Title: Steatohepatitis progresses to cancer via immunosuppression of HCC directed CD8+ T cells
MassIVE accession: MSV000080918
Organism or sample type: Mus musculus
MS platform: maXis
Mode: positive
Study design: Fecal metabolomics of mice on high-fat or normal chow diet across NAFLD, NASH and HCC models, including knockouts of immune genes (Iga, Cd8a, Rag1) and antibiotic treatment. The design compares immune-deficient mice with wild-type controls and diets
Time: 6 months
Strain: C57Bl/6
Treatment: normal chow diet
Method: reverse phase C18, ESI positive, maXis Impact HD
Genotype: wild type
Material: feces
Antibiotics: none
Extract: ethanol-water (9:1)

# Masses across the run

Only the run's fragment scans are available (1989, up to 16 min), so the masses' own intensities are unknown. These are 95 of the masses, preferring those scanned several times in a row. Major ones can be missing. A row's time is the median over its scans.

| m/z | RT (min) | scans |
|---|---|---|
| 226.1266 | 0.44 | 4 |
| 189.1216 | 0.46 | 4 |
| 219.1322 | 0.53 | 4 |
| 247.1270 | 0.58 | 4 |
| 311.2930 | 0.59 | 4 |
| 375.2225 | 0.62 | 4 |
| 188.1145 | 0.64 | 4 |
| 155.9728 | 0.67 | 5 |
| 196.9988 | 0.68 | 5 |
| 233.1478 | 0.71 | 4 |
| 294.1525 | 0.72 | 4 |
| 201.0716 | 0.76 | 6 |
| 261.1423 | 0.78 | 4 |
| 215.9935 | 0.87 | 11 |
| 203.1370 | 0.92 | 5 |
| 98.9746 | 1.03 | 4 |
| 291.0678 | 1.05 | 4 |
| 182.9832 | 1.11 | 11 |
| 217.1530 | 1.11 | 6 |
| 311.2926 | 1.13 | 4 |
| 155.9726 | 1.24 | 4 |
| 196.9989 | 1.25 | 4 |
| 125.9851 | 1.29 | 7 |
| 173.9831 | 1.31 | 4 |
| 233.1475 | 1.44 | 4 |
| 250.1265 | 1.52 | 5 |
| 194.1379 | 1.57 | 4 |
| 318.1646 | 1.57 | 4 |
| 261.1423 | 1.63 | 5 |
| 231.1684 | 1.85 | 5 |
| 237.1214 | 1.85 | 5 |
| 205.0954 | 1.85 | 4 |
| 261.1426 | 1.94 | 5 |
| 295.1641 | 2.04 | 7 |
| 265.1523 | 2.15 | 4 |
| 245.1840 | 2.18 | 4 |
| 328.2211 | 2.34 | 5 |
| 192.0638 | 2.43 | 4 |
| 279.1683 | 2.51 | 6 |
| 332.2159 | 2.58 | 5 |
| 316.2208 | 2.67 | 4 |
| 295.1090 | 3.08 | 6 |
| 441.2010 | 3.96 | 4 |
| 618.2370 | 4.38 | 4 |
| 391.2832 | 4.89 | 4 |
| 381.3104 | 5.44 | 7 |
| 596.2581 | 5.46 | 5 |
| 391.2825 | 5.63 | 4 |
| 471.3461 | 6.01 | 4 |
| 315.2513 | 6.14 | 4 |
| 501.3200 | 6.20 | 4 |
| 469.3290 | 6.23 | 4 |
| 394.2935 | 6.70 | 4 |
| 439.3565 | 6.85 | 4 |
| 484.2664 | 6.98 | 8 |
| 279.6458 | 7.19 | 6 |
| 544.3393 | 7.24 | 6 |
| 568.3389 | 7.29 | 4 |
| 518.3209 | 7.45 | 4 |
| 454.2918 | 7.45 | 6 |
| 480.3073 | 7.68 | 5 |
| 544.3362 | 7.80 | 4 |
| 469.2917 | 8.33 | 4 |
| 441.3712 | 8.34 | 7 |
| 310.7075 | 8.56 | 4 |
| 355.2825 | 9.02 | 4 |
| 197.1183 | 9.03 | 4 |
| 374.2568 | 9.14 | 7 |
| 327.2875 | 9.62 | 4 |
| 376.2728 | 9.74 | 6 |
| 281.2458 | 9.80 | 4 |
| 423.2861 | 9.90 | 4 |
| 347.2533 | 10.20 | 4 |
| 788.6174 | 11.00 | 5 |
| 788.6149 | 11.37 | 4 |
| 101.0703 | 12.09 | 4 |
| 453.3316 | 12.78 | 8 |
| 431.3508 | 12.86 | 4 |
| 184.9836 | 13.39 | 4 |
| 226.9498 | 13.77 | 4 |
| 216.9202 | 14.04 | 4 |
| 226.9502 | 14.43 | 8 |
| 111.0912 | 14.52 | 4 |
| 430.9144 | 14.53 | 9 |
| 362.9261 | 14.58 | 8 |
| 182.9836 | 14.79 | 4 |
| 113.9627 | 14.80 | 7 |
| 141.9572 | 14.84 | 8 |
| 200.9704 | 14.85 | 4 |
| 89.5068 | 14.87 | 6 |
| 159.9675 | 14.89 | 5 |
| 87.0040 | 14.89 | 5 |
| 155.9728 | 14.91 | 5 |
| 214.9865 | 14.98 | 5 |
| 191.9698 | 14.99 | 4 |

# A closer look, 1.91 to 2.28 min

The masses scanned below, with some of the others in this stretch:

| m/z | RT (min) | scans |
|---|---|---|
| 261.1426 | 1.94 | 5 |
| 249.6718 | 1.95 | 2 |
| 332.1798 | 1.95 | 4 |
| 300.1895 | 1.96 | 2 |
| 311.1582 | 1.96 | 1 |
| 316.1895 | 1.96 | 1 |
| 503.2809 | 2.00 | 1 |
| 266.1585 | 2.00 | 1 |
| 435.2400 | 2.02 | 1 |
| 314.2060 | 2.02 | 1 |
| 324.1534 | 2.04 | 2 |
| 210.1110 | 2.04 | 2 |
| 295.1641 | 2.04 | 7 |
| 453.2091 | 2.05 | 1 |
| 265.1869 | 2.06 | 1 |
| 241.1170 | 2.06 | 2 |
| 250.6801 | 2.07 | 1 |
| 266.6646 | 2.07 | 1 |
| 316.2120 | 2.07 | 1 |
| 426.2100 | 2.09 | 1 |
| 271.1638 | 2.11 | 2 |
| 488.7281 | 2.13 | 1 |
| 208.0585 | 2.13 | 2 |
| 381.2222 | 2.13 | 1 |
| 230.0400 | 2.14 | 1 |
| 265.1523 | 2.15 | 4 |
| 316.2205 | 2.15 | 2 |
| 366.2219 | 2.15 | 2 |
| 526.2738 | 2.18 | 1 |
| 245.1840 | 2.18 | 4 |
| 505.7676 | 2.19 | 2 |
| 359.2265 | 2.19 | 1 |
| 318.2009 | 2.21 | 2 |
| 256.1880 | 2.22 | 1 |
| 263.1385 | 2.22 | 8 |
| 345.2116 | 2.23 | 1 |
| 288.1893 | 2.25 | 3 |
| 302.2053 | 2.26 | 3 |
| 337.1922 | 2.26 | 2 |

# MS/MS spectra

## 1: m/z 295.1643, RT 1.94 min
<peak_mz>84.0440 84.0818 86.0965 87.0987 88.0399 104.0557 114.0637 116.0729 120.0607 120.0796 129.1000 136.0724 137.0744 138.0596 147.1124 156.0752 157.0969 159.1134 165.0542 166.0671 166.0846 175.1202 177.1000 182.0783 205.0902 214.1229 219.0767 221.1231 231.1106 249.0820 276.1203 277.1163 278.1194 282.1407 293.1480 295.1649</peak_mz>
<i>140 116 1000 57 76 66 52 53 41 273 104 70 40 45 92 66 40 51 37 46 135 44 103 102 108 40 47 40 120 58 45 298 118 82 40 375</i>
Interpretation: Tentatively H-Leu-Tyr-OH, CC(C)CC(N)C(=O)NC(Cc1ccc(O)cc1)C(=O)O or a related isomer (C15H22N2O4, [M+H]+). Confidence 0.66. Likely class: Carboxylic acids and derivatives.
Chance of each structure for C15H22N2O4 [M+H]+:
  0.16 H-Leu-Tyr-OH, CC(C)CC(N)C(=O)NC(Cc1ccc(O)cc1)C(=O)O
  0.05 Ile-Tyr, CCC(C)C(N)C(=O)NC(Cc1ccc(O)cc1)C(=O)O
  0.79 other
Peak formulas, by exact mass:
  84.0440 = C4H6NO+
  84.0818 = C5H10N+
  86.0965 = C5H12N+
  88.0399 = C3H6NO2+
  120.0796 = C8H10N+ (C7H13NO4 lost)
  129.1000 = C6H13N2O+ (C9H10O3 lost)
  147.1124 = C6H15N2O2+ (C9H8O2 lost)
  166.0846 = C9H12NO2+ (C6H11NO2 lost)
  175.1202 = C11H15N2+ (C4H8O4 lost)
  177.1000 = C10H13N2O+ (C5H10O3 lost)
  182.0783 = C9H12NO3+ (C6H11NO lost)
  214.1229 = C14H16NO+
  231.1106 = C13H15N2O2+
  295.1649 = C15H23N2O4+ (precursor)

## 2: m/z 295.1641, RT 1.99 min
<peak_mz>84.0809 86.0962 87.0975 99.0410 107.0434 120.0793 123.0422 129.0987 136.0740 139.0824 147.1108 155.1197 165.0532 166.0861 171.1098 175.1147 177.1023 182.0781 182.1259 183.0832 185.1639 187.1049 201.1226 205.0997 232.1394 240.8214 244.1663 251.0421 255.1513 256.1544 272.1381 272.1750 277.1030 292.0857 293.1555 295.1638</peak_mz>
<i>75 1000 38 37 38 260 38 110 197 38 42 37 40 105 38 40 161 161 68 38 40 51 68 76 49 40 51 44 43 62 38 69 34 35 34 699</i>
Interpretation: Tentatively H-Leu-Tyr-OH, CC(C)CC(N)C(=O)NC(Cc1ccc(O)cc1)C(=O)O or a related isomer (C15H22N2O4, [M+H]+). Confidence 0.63. Likely class: Carboxylic acids and derivatives.
Peak formulas, by exact mass:
  84.0809 = C5H10N+
  86.0962 = C5H12N+
  120.0793 = C8H10N+ (C7H13NO4 lost)
  136.0740 = C8H10NO+ (C7H13NO3 lost)
  147.1108 = C6H15N2O2+ (C9H8O2 lost)
  165.0532 = C9H9O3+ (C6H14N2O lost)
  166.0861 = C9H12NO2+ (C6H11NO2 lost)
  177.1023 = C10H13N2O+ (C5H10O3 lost)
  182.0781 = C9H12NO3+ (C6H11NO lost)
  187.1049 = C8H15N2O3+ (C7H8O lost)
  201.1226 = C9H17N2O3+ (C6H6O lost)
  256.1544 = C13H22NO4+ (C2HN lost)
  295.1638 = C15H23N2O4+ (precursor)

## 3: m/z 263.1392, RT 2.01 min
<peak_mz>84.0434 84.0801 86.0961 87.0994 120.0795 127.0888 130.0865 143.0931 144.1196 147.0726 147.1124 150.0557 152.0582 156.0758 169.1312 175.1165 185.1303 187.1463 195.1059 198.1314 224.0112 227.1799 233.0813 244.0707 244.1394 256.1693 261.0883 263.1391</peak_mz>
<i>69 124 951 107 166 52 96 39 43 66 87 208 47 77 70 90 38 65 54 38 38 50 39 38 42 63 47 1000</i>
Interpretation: Likely formula C11H22N2O3S ([M+H]+, ion C11H23N2O3S+). A better scan would help confirm this. Confidence 0.77.
Peak formulas, by exact mass:
  84.0434 = C4H6NO+ (C7H17NO2S lost)
  84.0801 = C5H10N+ (C6H13NO3S lost)
  86.0961 = C5H12N+ (C6H11NO3S lost)
  120.0795 = C8H10N+
  130.0865 = C6H12NO2+ (C5H11NOS lost)
  147.1124 = C6H15N2O2+ (C5H8OS lost)
  150.0557 = C5H12NO2S+ (C6H11NO lost)
  169.1312 = C9H17N2O+ (C2H6O2S lost)
  263.1391 = C11H23N2O3S+ (precursor)

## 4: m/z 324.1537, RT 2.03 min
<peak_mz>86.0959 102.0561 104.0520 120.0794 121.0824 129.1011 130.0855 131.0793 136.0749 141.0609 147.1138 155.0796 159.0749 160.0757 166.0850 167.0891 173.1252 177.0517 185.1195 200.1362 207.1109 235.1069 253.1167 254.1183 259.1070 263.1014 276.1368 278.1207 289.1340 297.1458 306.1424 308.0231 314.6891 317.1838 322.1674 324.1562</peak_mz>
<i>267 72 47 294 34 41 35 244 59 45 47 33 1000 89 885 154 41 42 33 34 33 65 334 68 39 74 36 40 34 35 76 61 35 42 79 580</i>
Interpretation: Likely Ala-Ser-Phe, CC(N)C(=O)NC(CO)C(=O)NC(Cc1ccccc1)C(=O)O or a close isomer (C15H21N3O5, [M+H]+). Confidence 0.73.
Peak formulas, by exact mass:
  86.0959 = C5H12N+
  120.0794 = C8H10N+
  129.1011 = C6H13N2O+ (C9H9NO4 lost)
  131.0793 = C5H11N2O2+ (C10H11NO3 lost)
  136.0749 = C8H10NO+ (C7H12N2O4 lost)
  159.0749 = C6H11N2O3+ (C9H11NO2 lost)
  166.0850 = C9H12NO2+ (C6H10N2O3 lost)
  173.1252 = C8H17N2O2+ (C7H5NO3 lost)
  235.1069 = C12H15N2O3+ (C3H7NO2 lost)
  253.1167 = C12H17N2O4+ (C3H5NO lost)
  263.1014 = C13H15N2O4+ (C2H7NO lost)
  306.1424 = C15H20N3O4+ (H2O lost)
  324.1562 = C15H22N3O5+ (precursor)

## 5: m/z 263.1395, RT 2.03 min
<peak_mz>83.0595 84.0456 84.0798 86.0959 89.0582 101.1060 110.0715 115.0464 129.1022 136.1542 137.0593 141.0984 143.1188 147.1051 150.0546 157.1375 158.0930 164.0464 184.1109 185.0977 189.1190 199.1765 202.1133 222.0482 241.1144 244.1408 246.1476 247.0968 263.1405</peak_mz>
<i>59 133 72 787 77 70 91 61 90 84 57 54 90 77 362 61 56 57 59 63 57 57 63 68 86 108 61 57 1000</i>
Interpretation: Likely formula C11H22N2O3S ([M+H]+, ion C11H23N2O3S+). Confidence 0.84. Likely class: Carboxylic acids and derivatives. A better scan would help confirm this.
Chance of each structure for C11H22N2O3S [M+H]+:
  0.07 H-Ile-Met-OH, CCC(C)C(N)C(=O)NC(CCSC)C(=O)O
  0.03 Leu-met, CSCCC(NC(=O)C(N)CC(C)C)C(=O)O
  0.90 other
Peak formulas, by exact mass:
  83.0595 = C4H7N2+ (C7H16O3S lost)
  84.0798 = C5H10N+ (C6H13NO3S lost)
  86.0959 = C5H12N+ (C6H11NO3S lost)
  101.1060 = C5H13N2+ (C6H10O3S lost)
  129.1022 = C6H13N2O+ (C5H10O2S lost)
  137.0593 = C8H9O2+
  185.0977 = C10H17OS+ (CH6N2O2 lost)
  263.1405 = C11H23N2O3S+ (precursor)

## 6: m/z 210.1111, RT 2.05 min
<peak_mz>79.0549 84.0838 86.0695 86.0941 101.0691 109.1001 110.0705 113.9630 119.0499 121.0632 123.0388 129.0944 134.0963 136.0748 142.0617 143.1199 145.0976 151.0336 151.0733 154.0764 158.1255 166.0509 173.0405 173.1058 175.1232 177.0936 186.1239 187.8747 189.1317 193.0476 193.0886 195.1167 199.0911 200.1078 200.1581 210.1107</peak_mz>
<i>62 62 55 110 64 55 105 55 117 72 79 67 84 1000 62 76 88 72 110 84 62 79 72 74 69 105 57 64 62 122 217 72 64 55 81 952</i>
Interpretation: Likely formula C11H15NO3 ([M+H]+, ion C11H16NO3+). Confidence 0.90. Likely class: Carboxylic acids and derivatives.
Chance of each structure for C11H15NO3 [M+H]+:
  0.26 Tyrosine ethyl ester, CCOC(=O)C(N)Cc1ccc(O)cc1
  0.74 other
Peak formulas, by exact mass:
  79.0549 = C6H7+ (C5H9NO3 lost)
  86.0941 = C5H12N+ (C6H4O3 lost)
  109.1001 = C8H13+ (C3H3NO3 lost)
  119.0499 = C8H7O+ (C3H9NO2 lost)
  121.0632 = C8H9O+ (C3H7NO2 lost)
  134.0963 = C9H12N+ (C2H4O3 lost)
  136.0748 = C8H10NO+ (C3H6O2 lost)
  151.0733 = C9H11O2+ (C2H5NO lost)
  210.1107 = C11H16NO3+ (precursor)

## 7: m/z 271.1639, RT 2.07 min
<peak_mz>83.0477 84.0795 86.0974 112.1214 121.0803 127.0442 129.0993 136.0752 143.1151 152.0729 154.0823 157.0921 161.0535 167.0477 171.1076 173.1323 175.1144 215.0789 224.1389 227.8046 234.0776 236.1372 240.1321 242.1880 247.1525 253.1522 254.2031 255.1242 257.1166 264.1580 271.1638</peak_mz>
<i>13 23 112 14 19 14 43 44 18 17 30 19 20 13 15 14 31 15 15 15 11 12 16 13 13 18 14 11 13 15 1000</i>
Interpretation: Ion formula probably C13H23N2O4+. This ion alone may not settle the call.

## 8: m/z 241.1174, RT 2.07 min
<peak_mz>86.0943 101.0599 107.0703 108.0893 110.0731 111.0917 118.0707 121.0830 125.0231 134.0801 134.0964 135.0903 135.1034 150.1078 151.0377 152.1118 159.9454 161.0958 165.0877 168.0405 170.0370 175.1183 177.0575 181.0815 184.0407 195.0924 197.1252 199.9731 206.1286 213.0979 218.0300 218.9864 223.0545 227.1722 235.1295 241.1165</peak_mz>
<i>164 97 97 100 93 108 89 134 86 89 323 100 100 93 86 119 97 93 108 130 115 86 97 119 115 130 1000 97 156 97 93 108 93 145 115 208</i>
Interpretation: Likely formula C11H16N2O4 ([M+H]+, ion C11H17N2O4+). A better scan would help confirm this. Confidence 0.76.
Peak formulas, by exact mass:
  86.0943 = C5H12N+ (C6H5NO4 lost)
  101.0599 = C5H9O2+ (C6H8N2O2 lost)
  107.0703 = C4H11O3+ (C7H6N2O lost)
  111.0917 = C6H11N2+ (C5H6O4 lost)
  125.0231 = C6H5O3+ (C5H12N2O lost)
  134.0801 = C5H12NO3+ (C6H5NO lost)
  134.0964 = C9H12N+ (C2H5NO4 lost)
  135.0903 = C8H11N2+ (C3H6O4 lost)
  151.0377 = C8H7O3+ (C3H10N2O lost)
  197.1252 = C10H17N2O2+ (CO2 lost)
  241.1165 = C11H17N2O4+ (precursor)

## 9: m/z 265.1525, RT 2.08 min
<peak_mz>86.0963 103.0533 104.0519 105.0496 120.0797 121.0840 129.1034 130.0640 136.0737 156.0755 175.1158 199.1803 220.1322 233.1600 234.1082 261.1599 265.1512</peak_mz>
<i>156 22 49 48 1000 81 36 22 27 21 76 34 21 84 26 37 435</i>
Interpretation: Likely Phenylalanylvaline, CC(C)C(NC(=O)C(N)Cc1ccccc1)C(=O)O or a close isomer (C14H20N2O3, [M+H]+). Confidence 0.84. Likely class: Carboxylic acids and derivatives.
Peak formulas, by exact mass:
  86.0963 = C5H12N+ (C9H9NO3 lost)
  120.0797 = C8H10N+ (C6H11NO3 lost)
  265.1512 = C14H21N2O3+ (precursor)

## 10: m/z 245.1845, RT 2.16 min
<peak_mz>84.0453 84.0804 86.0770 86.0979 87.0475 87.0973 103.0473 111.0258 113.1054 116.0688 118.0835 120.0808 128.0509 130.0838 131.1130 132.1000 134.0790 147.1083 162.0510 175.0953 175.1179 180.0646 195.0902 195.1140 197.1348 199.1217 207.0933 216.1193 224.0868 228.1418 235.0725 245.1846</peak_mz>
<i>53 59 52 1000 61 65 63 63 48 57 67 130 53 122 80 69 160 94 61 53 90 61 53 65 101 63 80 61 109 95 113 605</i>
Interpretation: The ion is C12H25N2O3+. May be an in-source fragment.

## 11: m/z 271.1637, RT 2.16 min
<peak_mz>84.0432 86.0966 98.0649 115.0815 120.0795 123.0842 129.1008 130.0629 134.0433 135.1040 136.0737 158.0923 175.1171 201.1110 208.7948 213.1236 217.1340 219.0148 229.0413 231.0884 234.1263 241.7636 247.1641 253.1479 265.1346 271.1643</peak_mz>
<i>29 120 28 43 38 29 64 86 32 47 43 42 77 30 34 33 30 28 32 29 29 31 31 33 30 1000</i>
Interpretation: Ion formula probably C13H23N2O4+. This ion alone may not settle the call. Confidence 0.80.
Peak formulas, by exact mass:
  84.0432 = C4H6NO+ (C9H17NO3 lost)
  86.0966 = C5H12N+ (C8H11NO4 lost)
  120.0795 = C8H10N+ (C5H13NO4 lost)
  129.1008 = C6H13N2O+ (C7H10O3 lost)
  130.0629 = C9H8N+
  134.0433 = C4H8NO4+ (C9H15N lost)
  136.0737 = C8H10NO+ (C5H13NO3 lost)
  201.1110 = C10H17O4+ (C3H6N2 lost)
  213.1236 = C10H17N2O3+ (C3H6O lost)
  217.1340 = C13H17N2O+ (3 H2O lost)
  271.1643 = C13H23N2O4+ (precursor)

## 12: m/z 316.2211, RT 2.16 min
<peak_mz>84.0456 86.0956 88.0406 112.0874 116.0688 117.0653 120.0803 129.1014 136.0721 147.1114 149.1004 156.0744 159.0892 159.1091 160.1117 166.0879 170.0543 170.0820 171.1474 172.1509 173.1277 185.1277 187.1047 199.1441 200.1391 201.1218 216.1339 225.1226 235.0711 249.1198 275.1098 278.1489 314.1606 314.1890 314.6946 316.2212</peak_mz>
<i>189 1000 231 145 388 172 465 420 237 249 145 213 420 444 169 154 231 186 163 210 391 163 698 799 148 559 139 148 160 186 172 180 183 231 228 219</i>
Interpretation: Likely formula C15H29N3O4 ([M+H]+, ion C15H30N3O4+). A better scan would help confirm this. Confidence 0.90.
Peak formulas, by exact mass:
  86.0956 = C5H12N+
  116.0688 = C5H10NO2+
  117.0653 = C4H9N2O2+ (C11H21NO2 lost)
  120.0803 = C8H10N+
  129.1014 = C6H13N2O+ (C9H17NO3 lost)
  147.1114 = C6H15N2O2+ (C9H15NO2 lost)
  156.0744 = C6H10N3O2+ (C9H20O2 lost)
  159.0892 = C10H11N2+
  170.0543 = C6H8N3O3+
  171.1474 = C9H19N2O+ (C6H11NO3 lost)
  173.1277 = C8H17N2O2+ (C7H13NO2 lost)
  185.1277 = C9H17N2O2+ (C6H13NO2 lost)
  187.1047 = C8H15N2O3+ (C7H15NO lost)
  199.1441 = C10H19N2O2+ (C5H11NO2 lost)
  201.1218 = C9H17N2O3+ (C6H13NO lost)
  316.2212 = C15H30N3O4+ (precursor)

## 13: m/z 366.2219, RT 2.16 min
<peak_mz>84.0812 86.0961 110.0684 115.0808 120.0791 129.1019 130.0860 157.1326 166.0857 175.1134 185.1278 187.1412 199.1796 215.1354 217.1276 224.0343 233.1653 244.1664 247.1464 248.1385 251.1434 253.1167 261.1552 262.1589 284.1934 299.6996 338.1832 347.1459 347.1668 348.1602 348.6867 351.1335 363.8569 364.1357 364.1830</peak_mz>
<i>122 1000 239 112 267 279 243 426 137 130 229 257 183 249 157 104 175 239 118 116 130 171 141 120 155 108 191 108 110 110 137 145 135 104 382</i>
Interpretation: Low-mass fragments fit 86.0961 C5H12N+, 84.0812 C5H10N+.

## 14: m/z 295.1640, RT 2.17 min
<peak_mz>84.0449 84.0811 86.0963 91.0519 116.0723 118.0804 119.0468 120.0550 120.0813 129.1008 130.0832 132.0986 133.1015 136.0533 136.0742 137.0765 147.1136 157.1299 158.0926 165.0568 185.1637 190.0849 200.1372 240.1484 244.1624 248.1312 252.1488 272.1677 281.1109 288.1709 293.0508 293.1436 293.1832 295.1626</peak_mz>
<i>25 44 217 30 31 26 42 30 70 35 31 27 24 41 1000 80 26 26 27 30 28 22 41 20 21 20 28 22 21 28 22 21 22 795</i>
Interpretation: Tentatively H-Tyr-Ile-OH, CCC(C)C(NC(=O)C(N)Cc1ccc(O)cc1)C(=O)O or a related isomer (C15H22N2O4, [M+H]+). Confidence 0.60. Likely class: Carboxylic acids and derivatives.
Chance of each structure for C15H22N2O4 [M+H]+:
  0.20 H-Tyr-Ile-OH, CCC(C)C(NC(=O)C(N)Cc1ccc(O)cc1)C(=O)O
  0.09 H-Tyr-Leu-OH, CC(C)CC(NC(=O)C(N)Cc1ccc(O)cc1)C(=O)O
  0.71 other
Peak formulas, by exact mass:
  84.0811 = C5H10N+
  86.0963 = C5H12N+
  119.0468 = C8H7O+ (C7H16N2O3 lost)
  120.0813 = C8H10N+ (C7H13NO4 lost)
  136.0742 = C8H10NO+ (C7H13NO3 lost)
  295.1626 = C15H23N2O4+ (precursor)

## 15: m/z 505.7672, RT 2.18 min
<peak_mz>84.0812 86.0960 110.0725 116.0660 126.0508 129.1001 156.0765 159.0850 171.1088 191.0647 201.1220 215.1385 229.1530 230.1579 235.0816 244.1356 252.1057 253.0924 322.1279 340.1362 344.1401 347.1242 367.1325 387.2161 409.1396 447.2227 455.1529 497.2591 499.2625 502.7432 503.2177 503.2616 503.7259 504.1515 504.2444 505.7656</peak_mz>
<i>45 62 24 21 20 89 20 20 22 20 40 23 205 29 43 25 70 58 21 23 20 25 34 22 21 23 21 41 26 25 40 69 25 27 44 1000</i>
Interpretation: Low-mass fragments fit 86.0960 C5H12N+, 84.0812 C5H10N+.

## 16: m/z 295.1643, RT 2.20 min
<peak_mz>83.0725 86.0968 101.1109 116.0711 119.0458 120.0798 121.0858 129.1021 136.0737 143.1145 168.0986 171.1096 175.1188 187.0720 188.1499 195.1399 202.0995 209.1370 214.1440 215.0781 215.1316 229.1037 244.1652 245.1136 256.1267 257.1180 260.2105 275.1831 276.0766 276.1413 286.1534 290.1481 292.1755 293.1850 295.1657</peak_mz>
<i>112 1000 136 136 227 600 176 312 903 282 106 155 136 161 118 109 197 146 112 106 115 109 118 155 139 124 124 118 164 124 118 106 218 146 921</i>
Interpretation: Likely formula C15H22N2O4 ([M+H]+, ion C15H23N2O4+). Confidence 0.89. Likely class: Carboxylic acids and derivatives. A better scan would help confirm this.
Peak formulas, by exact mass:
  86.0968 = C5H12N+
  116.0711 = C5H10NO2+ (C10H13NO2 lost)
  119.0458 = C3H7N2O3+ (C12H16O lost)
  120.0798 = C8H10N+ (C7H13NO4 lost)
  129.1021 = C6H13N2O+ (C9H10O3 lost)
  136.0737 = C8H10NO+ (C7H13NO3 lost)
  171.1096 = C8H15N2O2+ (C7H8O2 lost)
  214.1440 = C11H20NO3+ (C4H3NO lost)
  215.0781 = C12H11N2O2+
  295.1657 = C15H23N2O4+ (precursor)

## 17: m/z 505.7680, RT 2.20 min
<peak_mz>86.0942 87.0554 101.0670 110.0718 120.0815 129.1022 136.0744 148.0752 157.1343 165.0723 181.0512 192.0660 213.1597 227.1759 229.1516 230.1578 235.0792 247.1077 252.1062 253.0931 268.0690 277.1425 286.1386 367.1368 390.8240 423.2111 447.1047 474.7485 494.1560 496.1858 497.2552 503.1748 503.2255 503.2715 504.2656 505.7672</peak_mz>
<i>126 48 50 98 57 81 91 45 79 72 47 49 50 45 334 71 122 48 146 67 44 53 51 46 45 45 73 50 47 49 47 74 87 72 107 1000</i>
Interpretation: Low-mass fragments fit 87.0554 C3H7N2O+, 86.0942 C5H12N+.

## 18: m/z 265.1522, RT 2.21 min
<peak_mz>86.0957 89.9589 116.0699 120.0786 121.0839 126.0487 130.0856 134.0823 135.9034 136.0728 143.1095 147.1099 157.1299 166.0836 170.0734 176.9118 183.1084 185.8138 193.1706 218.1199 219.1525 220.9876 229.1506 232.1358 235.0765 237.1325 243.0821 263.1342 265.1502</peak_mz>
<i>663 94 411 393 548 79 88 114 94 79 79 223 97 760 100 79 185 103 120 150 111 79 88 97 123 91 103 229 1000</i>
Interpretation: Likely formula C14H20N2O3 ([M+H]+, ion C14H21N2O3+). A better scan would help confirm this. Confidence 0.79.
Chance of each structure for C14H20N2O3 [M+H]+:
  0.15 2-(5-aminopentanoylamino)-3-phenylpropanoic acid, NCCCCC(=O)NC(Cc1ccccc1)C(=O)O
  0.03 Valylphenylalanine, CC(C)C(N)C(=O)NC(Cc1ccccc1)C(=O)O
  0.03 Phenamide, CC(C)(N)CC(=O)NC(Cc1ccccc1)C(=O)O
  0.03 2-(4-aminopentanoylamino)-3-phenylpropanoic acid, CC(N)CCC(=O)NC(Cc1ccccc1)C(=O)O
  0.76 other
Peak formulas, by exact mass:
  86.0957 = C5H12N+ (C9H9NO3 lost)
  116.0699 = C5H10NO2+ (C9H11NO lost)
  120.0786 = C8H10N+ (C6H11NO3 lost)
  121.0839 = C5H13O3+ (C9H8N2 lost)
  130.0856 = C6H12NO2+ (C8H9NO lost)
  136.0728 = C8H10NO+ (C6H11NO2 lost)
  147.1099 = C6H15N2O2+ (C8H6O lost)
  166.0836 = C9H12NO2+ (C5H9NO lost)
  193.1706 = C12H21N2+ (C2O3 lost)
  265.1502 = C14H21N2O3+ (precursor)

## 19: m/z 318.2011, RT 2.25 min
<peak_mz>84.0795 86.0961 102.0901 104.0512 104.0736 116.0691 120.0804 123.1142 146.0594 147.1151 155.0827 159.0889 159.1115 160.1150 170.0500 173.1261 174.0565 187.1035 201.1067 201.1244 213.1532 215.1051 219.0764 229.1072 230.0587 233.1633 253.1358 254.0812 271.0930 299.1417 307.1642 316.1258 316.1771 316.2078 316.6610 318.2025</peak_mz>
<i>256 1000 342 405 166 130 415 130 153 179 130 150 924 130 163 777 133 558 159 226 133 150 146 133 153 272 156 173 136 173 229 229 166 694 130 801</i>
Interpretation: Likely formula C14H27N3O5 ([M+H]+, ion C14H28N3O5+). A better scan would help confirm this. Confidence 0.93.
Peak formulas, by exact mass:
  84.0795 = C5H10N+
  86.0961 = C5H12N+
  102.0901 = C5H12NO+
  116.0691 = C5H10NO2+
  120.0804 = C8H10N+
  123.1142 = C9H15+ (C5H13N3O5 lost)
  146.0594 = C9H8NO+
  147.1151 = C11H15+
  155.0827 = C12H11+
  159.0889 = C10H11N2+
  159.1115 = C7H15N2O2+ (C7H13NO3 lost)
  173.1261 = C8H17N2O2+ (C6H11NO3 lost)
  229.1072 = C11H17O5+ (C3H11N3 lost)
  318.2025 = C14H28N3O5+ (precursor)

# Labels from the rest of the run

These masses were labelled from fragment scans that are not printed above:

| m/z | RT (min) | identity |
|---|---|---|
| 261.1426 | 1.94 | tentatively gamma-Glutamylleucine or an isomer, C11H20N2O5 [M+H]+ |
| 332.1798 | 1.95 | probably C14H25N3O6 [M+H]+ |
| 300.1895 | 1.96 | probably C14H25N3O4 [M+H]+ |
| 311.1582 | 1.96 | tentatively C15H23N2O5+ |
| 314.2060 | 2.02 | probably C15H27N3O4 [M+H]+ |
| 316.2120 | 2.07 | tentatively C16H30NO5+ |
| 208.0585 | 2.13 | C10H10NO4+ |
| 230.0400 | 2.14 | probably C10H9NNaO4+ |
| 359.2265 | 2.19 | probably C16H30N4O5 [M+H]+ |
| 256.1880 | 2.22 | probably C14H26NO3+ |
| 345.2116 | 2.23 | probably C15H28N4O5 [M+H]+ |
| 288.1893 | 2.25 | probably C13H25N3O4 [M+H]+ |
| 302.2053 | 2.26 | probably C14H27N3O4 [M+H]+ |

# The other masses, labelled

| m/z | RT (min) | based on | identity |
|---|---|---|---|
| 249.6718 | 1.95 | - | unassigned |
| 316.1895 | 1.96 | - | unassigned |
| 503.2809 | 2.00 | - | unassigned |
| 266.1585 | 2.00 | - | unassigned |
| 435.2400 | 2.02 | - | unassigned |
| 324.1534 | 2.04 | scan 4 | likely Ala-Ser-Phe or an isomer, C15H21N3O5 [M+H]+ |
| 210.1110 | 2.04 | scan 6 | probably C11H15NO3 [M+H]+ |
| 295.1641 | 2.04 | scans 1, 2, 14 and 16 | tentatively H-Leu-Tyr-OH or an isomer, C15H22N2O4 [M+H]+ |
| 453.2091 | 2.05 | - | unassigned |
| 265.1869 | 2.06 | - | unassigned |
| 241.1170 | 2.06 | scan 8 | probably C11H16N2O4 [M+H]+ |
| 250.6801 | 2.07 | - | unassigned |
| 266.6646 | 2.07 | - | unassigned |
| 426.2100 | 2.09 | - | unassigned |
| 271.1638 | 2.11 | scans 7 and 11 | tentatively C13H23N2O4+ |
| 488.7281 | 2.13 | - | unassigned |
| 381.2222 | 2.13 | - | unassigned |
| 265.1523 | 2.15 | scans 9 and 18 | likely Phenylalanylvaline or an isomer, C14H20N2O3 [M+H]+ |
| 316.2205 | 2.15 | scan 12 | probably C15H29N3O4 [M+H]+ |
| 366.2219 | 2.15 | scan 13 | unassigned |
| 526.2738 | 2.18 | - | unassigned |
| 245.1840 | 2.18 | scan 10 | probably C12H25N2O3+ |
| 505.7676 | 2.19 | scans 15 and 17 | unassigned |
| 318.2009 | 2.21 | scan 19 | probably C14H27N3O5 [M+H]+ |
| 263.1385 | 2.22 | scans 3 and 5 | probably C11H22N2O3S [M+H]+ |
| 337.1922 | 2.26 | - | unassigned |